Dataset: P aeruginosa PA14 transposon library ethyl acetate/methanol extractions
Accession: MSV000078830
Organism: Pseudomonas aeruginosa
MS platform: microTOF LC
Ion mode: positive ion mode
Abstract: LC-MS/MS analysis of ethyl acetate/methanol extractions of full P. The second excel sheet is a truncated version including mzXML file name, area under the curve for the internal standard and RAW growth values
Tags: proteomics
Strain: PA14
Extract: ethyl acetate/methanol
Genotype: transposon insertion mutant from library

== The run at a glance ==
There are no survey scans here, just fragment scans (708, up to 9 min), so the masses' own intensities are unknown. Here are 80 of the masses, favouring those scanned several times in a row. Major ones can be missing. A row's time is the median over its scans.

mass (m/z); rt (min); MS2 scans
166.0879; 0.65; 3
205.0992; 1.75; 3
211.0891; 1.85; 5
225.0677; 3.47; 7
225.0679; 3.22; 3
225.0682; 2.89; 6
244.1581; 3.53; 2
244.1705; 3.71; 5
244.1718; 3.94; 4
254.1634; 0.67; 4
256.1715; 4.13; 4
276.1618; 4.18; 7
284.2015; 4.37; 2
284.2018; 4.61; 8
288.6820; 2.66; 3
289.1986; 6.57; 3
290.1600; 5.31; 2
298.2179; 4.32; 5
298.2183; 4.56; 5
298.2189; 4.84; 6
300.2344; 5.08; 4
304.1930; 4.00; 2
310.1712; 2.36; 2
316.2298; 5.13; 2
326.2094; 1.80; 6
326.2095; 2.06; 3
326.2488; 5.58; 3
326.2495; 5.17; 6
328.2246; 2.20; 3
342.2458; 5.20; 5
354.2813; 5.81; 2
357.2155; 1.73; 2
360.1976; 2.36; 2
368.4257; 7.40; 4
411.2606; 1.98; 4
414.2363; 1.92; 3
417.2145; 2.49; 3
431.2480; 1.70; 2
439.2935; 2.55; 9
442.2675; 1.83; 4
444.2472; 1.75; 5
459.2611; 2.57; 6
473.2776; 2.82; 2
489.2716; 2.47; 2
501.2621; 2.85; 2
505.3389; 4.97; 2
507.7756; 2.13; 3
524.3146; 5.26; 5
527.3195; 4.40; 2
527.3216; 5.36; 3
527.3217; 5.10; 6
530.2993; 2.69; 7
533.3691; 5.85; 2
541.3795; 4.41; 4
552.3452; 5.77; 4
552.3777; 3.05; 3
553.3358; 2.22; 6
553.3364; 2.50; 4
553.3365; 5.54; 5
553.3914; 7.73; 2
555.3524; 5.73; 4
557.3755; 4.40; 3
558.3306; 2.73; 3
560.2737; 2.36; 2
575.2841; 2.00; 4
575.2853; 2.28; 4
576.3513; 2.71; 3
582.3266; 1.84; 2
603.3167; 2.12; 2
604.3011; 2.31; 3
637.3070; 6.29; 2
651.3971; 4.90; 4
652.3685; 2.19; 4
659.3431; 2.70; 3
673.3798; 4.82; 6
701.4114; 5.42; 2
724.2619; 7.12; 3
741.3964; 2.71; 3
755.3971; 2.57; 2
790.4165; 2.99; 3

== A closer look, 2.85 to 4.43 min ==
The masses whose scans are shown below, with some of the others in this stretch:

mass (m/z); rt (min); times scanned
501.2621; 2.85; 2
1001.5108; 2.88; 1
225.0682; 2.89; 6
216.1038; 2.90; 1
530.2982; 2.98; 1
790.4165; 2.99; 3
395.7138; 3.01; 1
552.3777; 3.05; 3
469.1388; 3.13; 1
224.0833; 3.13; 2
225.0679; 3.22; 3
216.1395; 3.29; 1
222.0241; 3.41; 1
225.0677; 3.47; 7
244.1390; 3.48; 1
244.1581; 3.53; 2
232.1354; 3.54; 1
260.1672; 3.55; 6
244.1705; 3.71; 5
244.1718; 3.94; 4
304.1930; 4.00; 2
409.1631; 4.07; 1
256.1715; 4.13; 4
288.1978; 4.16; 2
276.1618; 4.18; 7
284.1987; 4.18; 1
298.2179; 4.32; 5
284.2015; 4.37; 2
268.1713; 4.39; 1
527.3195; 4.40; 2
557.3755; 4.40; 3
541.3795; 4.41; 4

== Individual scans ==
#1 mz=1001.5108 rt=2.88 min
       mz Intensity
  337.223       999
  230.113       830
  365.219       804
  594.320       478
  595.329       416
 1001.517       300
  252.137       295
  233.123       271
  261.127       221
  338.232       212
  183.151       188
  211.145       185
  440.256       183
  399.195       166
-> [M+H]+ of C50H68N10O12; a weak lead is CCC(C)C(NC(=O)C1CCCN1C(=O)CNC(=O)C1CCCN1C(=O)C(Cc1ccccc1)NC(=O)C1CCCN1C(=O)C(N)Cc1ccc(O)cc1)C(=O)N1CCCC1C(=O)NC(CC(N)=O)C(=O)O or something close to it. Estimated probability 0.51.
Structure candidates for C50H68N10O12 [M+H]+, most likely first: CCC(C)C(NC(=O)C1CCCN1C(=O)CNC(=O)C1CCCN1C(=O)C(Cc1ccccc1)NC(=O)C1CCCN1C(=O)C(N)Cc1ccc(O)cc1)C(=O)N1CCCC1C(=O)NC(CC(N)=O)C(=O)O, p=0.30; none of these, p=0.70
Peak formulas, by exact mass: 183.151 = C10H19N2O+; 211.145 = C11H19N2O2+; 1001.517 = precursor

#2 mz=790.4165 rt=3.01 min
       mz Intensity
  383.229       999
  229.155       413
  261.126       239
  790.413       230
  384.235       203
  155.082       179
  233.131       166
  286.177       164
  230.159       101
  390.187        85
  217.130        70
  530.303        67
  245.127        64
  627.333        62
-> [M+H]+ of C41H55N7O9; a weak lead is CCC(C)C(NC(=O)C1CCCN1C(=O)CNC(=O)C1CCCN1C(=O)C(Cc1ccccc1)NC(=O)C1CCCN1C(=O)C(N)Cc1ccc(O)cc1)C(=O)O or something close to it. A better scan would help confirm this. Estimated probability 0.57.
Peak formulas, by exact mass: 155.082 = C7H11N2O2+; 217.130 = C8H17N4O3+; 229.155 = C11H21N2O3+; 233.131 = C18H17+; 245.127 = C14H17N2O2+; 790.413 = precursor

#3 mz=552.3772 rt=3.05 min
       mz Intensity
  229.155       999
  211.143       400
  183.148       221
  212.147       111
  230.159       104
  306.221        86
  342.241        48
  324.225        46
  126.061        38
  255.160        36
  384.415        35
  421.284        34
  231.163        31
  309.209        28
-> Likely formula C28H49N5O6 ([M+H]+, ion C28H50N5O6+). Estimated probability 0.78.
Structure candidates for C28H49N5O6 [M+H]+, most likely first: CC(C)CC(N)C(=O)N1CCCC1C(=O)NC(CC(C)C)C(=O)N1CCCC1C(=O)NC(CC(C)C)C(=O)O, p=0.15; CCC(C)C(N)C(=O)N1CCCC1C(=O)NC(C(=O)N1CCCC1C(=O)NC(C(=O)O)C(C)CC)C(C)CC (in silico), p=0.03; none of these, p=0.82
Peak formulas, by exact mass: 183.148 = C10H19N2O+; 211.143 = C11H19N2O2+; 229.155 = C11H21N2O3+

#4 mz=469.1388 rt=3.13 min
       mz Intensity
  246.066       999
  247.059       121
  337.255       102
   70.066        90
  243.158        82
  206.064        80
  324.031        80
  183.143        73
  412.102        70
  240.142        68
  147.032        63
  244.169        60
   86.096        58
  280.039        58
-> [2M+Na]+ of C13H9N3O, probably phenazine-1-carboxamide, NC(=O)c1cccc2nc3ccccc3nc12. Estimated probability 0.88. Likely class: Diazanaphthalenes. This ion alone may not settle the call.
Peak formulas, by exact mass: 70.066 = C4H8N+; 412.102 = C25H15N3NaO2+ loss of CH3N3

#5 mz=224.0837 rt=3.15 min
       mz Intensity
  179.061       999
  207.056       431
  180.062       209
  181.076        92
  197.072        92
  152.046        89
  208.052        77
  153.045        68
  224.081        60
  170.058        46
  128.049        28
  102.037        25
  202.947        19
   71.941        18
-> Comes out with scan 4, and together they fit one molecule, C13H9N3O, as [2M+Na]+ there and [M+H]+ here. phenazine-1-carboxamide, NC(=O)c1cccc2nc3ccccc3nc12; C13H9N3O, [M+H]+. No standard was run. Estimated probability 0.95. Likely class: Diazanaphthalenes.
Structure candidates for C13H9N3O [M+H]+, most likely first: phenazine-1-carboxamide, NC(=O)c1cccc2nc3ccccc3nc12, p=0.95; none of these, p=0.05
Peak formulas, by exact mass: 179.061 = C12H7N2+ loss of CH3NO; 181.076 = C12H9N2+ loss of HNCO; 197.072 = C12H9N2O+ loss of HCN; 207.056 = C13H7N2O+ loss of NH3; 224.081 = precursor

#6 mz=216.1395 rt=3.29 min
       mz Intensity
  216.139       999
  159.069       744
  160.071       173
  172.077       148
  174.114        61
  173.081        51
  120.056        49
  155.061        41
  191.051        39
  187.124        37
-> Tentatively Pseudane V, CCCCCc1cc(=O)c2ccccc2[nH]1 (C14H17NO, [M+H]+). Estimated probability 0.54.
Structure candidates for C14H17NO [M+H]+, most likely first: Pseudane V, CCCCCc1cc(=O)c2ccccc2[nH]1, p=0.54; 2-isopentylquinoline-4-one, CC(C)CCc1cc(=O)c2ccccc2[nH]1, p=0.10; none of these, p=0.36
Peak formulas, by exact mass: 172.077 = C11H10NO+ loss of C3H8; 216.139 = precursor

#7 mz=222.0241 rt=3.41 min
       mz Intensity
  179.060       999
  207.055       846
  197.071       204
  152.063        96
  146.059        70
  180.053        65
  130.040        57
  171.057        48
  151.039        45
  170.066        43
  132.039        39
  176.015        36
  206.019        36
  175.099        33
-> Probably not a sample metabolite as such: calcium adduct ion, CaC9H12NOS+. Estimated probability 0.74.

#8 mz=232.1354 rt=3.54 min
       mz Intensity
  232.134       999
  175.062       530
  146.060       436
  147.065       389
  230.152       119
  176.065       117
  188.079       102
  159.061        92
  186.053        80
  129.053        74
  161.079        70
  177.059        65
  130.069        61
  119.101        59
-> Composition C14H18NO2+; not identified further. A better scan would help confirm this.

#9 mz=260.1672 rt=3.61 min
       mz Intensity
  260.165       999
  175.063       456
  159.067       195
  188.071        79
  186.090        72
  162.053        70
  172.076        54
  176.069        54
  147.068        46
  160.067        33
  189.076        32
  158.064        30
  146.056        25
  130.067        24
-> Probably not a sample metabolite as such: calcium adduct ion, CaC15H26N+. Estimated probability 0.82.

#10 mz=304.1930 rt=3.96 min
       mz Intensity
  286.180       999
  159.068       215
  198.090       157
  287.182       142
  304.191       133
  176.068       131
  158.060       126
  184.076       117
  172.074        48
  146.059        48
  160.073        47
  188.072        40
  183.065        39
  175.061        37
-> Tentative composition C18H26NO3+. Estimated probability 0.61.
Peak formulas, by exact mass: 146.059 = C9H8NO+; 158.060 = C10H8NO+; 172.074 = C11H10NO+; 286.180 = C18H24NO2+ loss of H2O; 304.191 = precursor

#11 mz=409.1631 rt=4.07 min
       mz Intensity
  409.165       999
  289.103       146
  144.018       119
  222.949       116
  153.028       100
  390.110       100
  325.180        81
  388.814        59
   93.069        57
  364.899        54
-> Composition C22H26NaO6+; not identified further. This ion alone may not settle the call.

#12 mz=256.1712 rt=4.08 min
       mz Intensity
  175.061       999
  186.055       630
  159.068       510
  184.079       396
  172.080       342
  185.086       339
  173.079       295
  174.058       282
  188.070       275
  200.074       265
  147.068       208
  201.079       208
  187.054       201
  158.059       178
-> Tentative composition C17H22NO+. A better scan would help confirm this. Much of the strong signal is not assigned to this ion.

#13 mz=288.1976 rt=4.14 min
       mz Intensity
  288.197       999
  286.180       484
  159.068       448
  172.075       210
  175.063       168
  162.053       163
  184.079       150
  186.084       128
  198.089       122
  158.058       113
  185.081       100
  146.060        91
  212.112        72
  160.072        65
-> Composition C18H26NO2+; not identified further.

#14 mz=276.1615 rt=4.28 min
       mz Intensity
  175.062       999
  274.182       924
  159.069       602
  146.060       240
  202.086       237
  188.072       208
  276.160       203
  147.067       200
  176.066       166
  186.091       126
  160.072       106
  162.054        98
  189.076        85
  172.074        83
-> Tentative composition C16H22NO3+. A better scan would help confirm this. Estimated probability 0.59.
Structure candidates, most likely first: 2-heptyl-1,3-dihydroxyquinolin-4-one, CCCCCCCc1c(O)c(=O)c2ccccc2n1O as [M+H]+, p=0.08; 1-hydroxy-2-(7-hydroxyheptyl)quinolin-1-ium-4-ol, OCCCCCCCc1cc(O)c2ccccc2[n+]1O as [M+H]+, p=0.06; 3-hydroxy-2-(7-hydroxyheptyl)-1H-quinolin-4-one, OCCCCCCCc1nc2ccccc2c(O)c1O as [M+H]+ (in silico), p=0.06; none of these, p=0.80
Peak formulas, by exact mass: 146.060 = C9H8NO+; 162.054 = C9H8NO2+; 172.074 = C11H10NO+; 186.091 = C12H12NO+ loss of C4H10O2; 188.072 = C11H10NO2+ loss of C5H12O; 202.086 = C12H12NO2+ loss of C4H10O; 276.160 = precursor

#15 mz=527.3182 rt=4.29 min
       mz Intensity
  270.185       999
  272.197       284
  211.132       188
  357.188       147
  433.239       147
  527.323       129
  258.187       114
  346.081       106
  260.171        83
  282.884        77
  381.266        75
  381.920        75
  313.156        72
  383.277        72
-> [M+Na]+ of C26H48O9; a weak lead is Rha-C10-C10, CCCCCCCC(CC(=O)O)OC(=O)CC(CCCCCCC)OC1OC(C)C(O)C(O)C1O or something close to it. A better scan would help confirm this. Estimated probability 0.54.
Peak formulas, by exact mass: 381.266 = C22H37O5+; 527.323 = precursor

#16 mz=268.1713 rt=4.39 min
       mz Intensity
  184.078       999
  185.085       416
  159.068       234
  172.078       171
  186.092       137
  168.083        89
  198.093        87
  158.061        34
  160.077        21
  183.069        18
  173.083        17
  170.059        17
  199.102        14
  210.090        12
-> Likely formula C18H21NO ([M+H]+, ion C18H22NO+). Estimated probability 0.75.
Structure candidates for C18H21NO [M+H]+, most likely first: 2-nona-3,6-dienyl-1H-quinolin-4-one, CCC=CCC=CCCc1cc(=O)c2ccccc2[nH]1, p=0.12; CCCC(C)=C1CC1c1[nH]c2ccccc2c(=O)c1C, p=0.08; CCCCC=C1CC1c1[nH]c2ccccc2c(=O)c1C, p=0.06; none of these, p=0.74
Peak formulas, by exact mass: 168.083 = C12H10N+; 172.078 = C11H10NO+ loss of C7H12; 184.078 = C12H10NO+ loss of C6H12; 186.092 = C12H12NO+ loss of C6H10; 198.093 = C13H12NO+ loss of C5H10

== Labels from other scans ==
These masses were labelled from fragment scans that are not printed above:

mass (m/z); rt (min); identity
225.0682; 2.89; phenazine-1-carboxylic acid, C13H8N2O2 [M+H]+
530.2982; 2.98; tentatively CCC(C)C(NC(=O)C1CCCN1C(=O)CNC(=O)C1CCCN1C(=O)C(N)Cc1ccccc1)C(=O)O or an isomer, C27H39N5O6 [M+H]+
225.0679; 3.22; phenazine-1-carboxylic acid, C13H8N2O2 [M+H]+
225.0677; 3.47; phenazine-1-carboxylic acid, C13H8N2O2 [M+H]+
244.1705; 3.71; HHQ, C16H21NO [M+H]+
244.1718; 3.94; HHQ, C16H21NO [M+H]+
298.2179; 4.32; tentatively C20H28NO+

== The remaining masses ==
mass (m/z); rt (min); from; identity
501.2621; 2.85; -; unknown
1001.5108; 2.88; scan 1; tentatively CCC(C)C(NC(=O)C1CCCN1C(=O)CNC(=O)C1CCCN1C(=O)C(Cc1ccccc1)NC(=O)C1CCCN1C(=O)C(N)Cc1ccc(O)cc1)C(=O)N1CCCC1C(=O)NC(CC(N)=O)C(=O)O or an isomer, C50H68N10O12 [M+H]+
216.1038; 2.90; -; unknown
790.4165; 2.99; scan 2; tentatively CCC(C)C(NC(=O)C1CCCN1C(=O)CNC(=O)C1CCCN1C(=O)C(Cc1ccccc1)NC(=O)C1CCCN1C(=O)C(N)Cc1ccc(O)cc1)C(=O)O or an isomer, C41H55N7O9 [M+H]+
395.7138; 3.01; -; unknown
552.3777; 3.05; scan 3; probably C28H49N5O6 [M+H]+
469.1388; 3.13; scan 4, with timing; probably [2M+Na]+ of the molecule that gives 224.0833 (phenazine-1-carboxamide)
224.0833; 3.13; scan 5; phenazine-1-carboxamide, C13H9N3O [M+H]+
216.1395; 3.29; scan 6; tentatively Pseudane V, C14H17NO [M+H]+
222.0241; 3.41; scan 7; probably a calcium adduct ion
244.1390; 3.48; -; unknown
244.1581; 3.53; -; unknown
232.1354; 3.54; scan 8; probably C14H18NO2+
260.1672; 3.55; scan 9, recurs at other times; probably a calcium adduct ion (perhaps background, or a peak's tail)
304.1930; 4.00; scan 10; tentatively C18H26NO3+
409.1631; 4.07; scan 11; probably C22H26NaO6+
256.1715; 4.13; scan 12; tentatively C17H22NO+ (the spectrum may be mixed)
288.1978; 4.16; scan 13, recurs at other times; probably C18H26NO2+ (perhaps background, or a peak's tail)
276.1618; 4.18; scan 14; tentatively C16H22NO3+
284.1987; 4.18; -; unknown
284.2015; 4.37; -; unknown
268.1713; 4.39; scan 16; probably C18H21NO [M+H]+
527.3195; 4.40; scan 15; tentatively Rha-C10-C10 or an isomer, C26H48O9 [M+Na]+
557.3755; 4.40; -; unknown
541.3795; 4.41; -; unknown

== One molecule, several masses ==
- At 3.13 min, 2 masses probably come from one molecule, phenazine-1-carboxamide (C13H9N3O): 224.0833 [M+H]+ and 469.1388 [2M+Na]+.